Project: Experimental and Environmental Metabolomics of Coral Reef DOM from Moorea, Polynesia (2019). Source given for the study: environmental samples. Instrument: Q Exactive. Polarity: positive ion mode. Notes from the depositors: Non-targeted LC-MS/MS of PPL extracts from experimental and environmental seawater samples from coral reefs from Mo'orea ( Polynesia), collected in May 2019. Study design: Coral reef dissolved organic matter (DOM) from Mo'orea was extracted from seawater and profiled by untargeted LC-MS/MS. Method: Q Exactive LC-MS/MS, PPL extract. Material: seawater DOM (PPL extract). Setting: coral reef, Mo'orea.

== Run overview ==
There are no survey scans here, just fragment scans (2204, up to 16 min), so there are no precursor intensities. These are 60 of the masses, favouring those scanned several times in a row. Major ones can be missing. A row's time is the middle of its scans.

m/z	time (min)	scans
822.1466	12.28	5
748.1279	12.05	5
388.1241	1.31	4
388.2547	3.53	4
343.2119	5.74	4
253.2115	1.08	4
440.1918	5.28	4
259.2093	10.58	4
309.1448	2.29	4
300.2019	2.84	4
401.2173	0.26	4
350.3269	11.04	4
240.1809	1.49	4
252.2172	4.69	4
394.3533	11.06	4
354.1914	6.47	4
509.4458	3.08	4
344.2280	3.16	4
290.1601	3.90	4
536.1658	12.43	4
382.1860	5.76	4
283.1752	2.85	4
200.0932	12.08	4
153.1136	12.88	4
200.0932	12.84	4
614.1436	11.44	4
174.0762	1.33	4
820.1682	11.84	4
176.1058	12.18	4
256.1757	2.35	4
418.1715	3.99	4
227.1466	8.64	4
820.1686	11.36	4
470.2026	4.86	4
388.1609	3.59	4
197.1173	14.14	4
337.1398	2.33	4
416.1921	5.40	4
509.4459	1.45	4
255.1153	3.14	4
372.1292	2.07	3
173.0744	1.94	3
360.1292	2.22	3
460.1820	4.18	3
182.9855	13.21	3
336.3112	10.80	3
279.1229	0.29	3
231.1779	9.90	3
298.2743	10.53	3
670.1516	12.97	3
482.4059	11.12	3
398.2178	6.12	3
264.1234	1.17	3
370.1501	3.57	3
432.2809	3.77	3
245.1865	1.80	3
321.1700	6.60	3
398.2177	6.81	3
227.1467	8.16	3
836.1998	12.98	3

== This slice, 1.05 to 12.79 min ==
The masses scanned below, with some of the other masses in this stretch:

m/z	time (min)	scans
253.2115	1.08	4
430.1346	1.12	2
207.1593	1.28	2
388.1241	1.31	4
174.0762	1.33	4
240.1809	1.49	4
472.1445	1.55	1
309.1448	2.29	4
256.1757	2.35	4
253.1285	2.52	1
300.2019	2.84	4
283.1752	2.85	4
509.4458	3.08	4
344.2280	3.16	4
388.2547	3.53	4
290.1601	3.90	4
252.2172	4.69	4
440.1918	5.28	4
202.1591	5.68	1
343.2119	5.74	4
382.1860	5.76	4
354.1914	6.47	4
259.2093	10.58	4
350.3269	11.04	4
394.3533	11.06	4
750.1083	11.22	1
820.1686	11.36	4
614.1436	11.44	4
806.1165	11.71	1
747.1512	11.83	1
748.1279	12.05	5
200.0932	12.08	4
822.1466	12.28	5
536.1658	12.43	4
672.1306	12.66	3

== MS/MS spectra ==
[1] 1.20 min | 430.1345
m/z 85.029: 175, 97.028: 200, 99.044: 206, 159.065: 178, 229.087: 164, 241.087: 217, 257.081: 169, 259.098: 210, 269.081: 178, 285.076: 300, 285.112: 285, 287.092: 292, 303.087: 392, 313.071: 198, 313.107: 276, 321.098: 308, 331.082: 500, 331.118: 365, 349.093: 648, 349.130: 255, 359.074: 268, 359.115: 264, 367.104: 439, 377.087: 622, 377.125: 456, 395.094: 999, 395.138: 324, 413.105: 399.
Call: C18H24NO11+; most likely C18H20O11 as [M+NH4]+. No structure assigned. Estimated probability 0.97.
Assigned peaks:
377.087 = C18H17O9+
367.104 = C17H19O9+
349.093 = C17H17O8+
331.082 = C17H15O7+
321.098 = C16H17O7+
313.071 = C17H13O6+
303.087 = C16H15O6+
287.092 = C16H15O5+
285.112 = C17H17O4+
285.076 = C16H13O5+
269.081 = C16H13O4+
257.081 = C15H13O4+
229.087 = C14H13O3+
159.065 = C7H11O4+
99.044 = C5H7O2+
97.028 = C5H5O2+
85.029 = C4H5O2+

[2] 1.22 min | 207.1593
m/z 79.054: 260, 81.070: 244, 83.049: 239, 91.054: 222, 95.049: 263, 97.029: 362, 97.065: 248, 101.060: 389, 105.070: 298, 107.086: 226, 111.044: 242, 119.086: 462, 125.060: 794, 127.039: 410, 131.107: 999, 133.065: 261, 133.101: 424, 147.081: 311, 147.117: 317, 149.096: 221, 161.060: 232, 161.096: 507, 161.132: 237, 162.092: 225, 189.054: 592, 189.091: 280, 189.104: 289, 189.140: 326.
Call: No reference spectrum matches. No confident formula. Fragments with one fitting formula: 131.107 C7H15O2+.

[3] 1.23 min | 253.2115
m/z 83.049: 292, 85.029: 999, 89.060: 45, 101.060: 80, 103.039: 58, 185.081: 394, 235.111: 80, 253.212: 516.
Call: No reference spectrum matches. No confident formula.

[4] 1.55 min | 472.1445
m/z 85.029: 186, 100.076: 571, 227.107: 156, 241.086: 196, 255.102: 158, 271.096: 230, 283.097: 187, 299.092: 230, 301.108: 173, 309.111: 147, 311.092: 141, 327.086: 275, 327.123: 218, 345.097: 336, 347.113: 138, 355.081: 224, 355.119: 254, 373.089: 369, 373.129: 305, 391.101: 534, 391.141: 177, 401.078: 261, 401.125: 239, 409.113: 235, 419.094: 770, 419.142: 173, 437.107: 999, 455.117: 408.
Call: Composition C20H26NO12+; not identified further. Estimated probability 0.97.
Assigned peaks:
437.107 = C20H21O11+
419.142 = C17H25NO11+•
409.113 = C19H21O10+
355.081 = C19H15O7+
347.113 = C18H19O7+
345.097 = C18H17O7+
327.123 = C19H19O5+
327.086 = C18H15O6+
311.092 = C18H15O5+
301.108 = C17H17O5+
299.092 = C17H15O5+
283.097 = C17H15O4+
271.096 = C16H15O4+
255.102 = C16H15O3+
241.086 = C15H13O3+
227.107 = C15H15O2+
85.029 = C4H5O2+

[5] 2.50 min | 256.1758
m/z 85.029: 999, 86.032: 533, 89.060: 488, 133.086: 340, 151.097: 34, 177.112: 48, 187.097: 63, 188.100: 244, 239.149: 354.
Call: Composition C10H26NO6+; not identified further. Another ion of the same compound would help confirm this. Estimated probability 0.97.
Assigned peaks:
239.149 = C10H23O6+
177.112 = C8H17O4+
133.086 = C6H13O3+
89.060 = C4H9O2+
85.029 = C4H5O2+

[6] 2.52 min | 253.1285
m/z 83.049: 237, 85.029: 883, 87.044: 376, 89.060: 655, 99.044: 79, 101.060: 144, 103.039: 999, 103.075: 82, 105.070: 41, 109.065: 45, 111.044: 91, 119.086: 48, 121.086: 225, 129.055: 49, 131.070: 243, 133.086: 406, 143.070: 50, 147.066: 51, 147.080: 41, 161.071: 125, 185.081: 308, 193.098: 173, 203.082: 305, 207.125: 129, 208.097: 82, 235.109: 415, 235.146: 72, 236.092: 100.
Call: Composition C10H21O7+; not identified further. Estimated probability 0.99.
Assigned peaks:
185.081 = C9H13O4+
147.066 = C6H11O4+
143.070 = C7H11O3+
133.086 = C6H13O3+
131.070 = C6H11O3+
129.055 = C6H9O3+
121.086 = C5H13O3+
119.086 = C9H11+
111.044 = C6H7O2+
109.065 = C7H9O+
105.070 = C8H9+
103.075 = C5H11O2+
103.039 = C4H7O3+
101.060 = C5H9O2+
99.044 = C5H7O2+
89.060 = C4H9O2+
87.044 = C4H7O2+
85.029 = C4H5O2+
83.049 = C5H7O+

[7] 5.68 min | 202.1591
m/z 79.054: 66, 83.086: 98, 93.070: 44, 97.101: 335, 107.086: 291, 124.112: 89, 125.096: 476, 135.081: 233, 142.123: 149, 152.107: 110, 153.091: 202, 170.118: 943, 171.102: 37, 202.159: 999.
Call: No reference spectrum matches. No confident formula. Fragments with one fitting formula: 124.112 C8H14N+, 107.086 C8H11+, 97.101 C7H13+, 83.086 C6H11+, 79.054 C6H7+.

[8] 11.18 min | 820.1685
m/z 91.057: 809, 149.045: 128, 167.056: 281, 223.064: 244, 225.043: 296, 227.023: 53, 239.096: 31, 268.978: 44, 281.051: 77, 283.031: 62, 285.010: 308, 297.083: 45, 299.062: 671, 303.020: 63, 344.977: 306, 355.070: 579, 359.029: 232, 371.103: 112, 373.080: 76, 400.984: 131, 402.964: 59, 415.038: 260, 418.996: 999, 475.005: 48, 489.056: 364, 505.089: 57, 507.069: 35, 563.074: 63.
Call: Likely siloxane background ion. Estimated probability 0.95.

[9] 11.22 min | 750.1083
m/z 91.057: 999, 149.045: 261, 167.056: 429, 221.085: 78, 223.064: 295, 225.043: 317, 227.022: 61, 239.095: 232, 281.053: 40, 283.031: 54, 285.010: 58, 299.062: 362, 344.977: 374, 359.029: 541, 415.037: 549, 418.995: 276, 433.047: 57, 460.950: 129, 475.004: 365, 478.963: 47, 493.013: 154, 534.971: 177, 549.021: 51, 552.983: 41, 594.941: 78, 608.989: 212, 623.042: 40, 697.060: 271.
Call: Likely siloxane background ion. Estimated probability 0.95.

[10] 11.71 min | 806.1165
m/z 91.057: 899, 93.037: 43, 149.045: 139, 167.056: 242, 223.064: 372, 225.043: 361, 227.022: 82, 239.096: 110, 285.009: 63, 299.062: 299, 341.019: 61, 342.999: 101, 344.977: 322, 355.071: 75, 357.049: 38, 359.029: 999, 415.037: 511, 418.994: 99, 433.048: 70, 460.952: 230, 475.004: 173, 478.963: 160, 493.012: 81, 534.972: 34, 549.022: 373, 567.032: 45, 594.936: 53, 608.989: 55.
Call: Likely siloxane background ion. Estimated probability 0.95.

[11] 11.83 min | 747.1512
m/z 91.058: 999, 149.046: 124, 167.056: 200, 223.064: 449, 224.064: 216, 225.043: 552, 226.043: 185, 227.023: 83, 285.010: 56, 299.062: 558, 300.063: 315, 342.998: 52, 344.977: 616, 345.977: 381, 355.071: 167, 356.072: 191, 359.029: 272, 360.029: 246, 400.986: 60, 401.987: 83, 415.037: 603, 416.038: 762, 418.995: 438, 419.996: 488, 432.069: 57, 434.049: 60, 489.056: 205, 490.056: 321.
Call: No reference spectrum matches. No confident formula. Fragments with one fitting formula: 149.046 C6H5N4O+.

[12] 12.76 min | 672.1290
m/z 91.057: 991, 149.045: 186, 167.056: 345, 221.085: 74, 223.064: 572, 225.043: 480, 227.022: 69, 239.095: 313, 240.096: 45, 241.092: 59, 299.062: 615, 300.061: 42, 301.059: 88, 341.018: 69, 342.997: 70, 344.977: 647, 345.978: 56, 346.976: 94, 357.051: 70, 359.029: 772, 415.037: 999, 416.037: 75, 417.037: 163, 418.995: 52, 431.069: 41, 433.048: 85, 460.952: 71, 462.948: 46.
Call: Likely siloxane background ion. Estimated probability 0.95.

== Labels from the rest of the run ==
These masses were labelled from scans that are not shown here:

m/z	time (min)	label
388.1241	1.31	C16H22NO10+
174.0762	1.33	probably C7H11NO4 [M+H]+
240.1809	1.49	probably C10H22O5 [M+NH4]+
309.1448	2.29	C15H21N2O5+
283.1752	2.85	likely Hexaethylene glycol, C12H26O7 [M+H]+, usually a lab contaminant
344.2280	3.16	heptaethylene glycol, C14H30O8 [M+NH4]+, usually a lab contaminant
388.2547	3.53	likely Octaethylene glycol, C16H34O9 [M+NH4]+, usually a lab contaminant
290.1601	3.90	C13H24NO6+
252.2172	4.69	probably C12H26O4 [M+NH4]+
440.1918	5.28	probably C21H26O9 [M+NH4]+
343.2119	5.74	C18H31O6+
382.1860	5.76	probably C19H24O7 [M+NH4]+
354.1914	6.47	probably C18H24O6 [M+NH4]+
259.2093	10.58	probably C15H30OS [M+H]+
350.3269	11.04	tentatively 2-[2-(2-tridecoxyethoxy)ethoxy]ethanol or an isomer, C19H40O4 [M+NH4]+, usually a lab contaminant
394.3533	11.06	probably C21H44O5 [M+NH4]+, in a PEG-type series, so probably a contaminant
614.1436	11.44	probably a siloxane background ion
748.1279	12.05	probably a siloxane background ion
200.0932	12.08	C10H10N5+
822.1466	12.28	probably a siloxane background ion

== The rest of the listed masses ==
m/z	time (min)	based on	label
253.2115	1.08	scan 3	unknown
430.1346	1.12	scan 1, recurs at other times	probably C18H20O11 [M+NH4]+ (perhaps background, or a peak's tail)
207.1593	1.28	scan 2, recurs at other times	unknown (perhaps background, or a peak's tail)
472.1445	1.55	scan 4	C20H26NO12+
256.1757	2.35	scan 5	probably C10H26NO6+, in a PEG-type series, so probably a contaminant
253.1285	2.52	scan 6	C10H21O7+
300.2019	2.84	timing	probably [M+NH4]+ of the molecule that gives 283.1752 (likely Hexaethylene glycol), usually a lab contaminant
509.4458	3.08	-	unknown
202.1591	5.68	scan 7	unknown
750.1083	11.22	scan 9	probably a siloxane background ion
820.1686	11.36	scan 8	probably a siloxane background ion
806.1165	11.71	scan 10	probably a siloxane background ion
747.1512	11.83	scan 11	unknown
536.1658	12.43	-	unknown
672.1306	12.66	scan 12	probably a siloxane background ion

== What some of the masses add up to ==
- At 2.85 min, 2 masses probably come from one molecule, likely Hexaethylene glycol (C12H26O7), usually a lab contaminant: 283.1752 [M+H]+ and 300.2019 [M+NH4]+.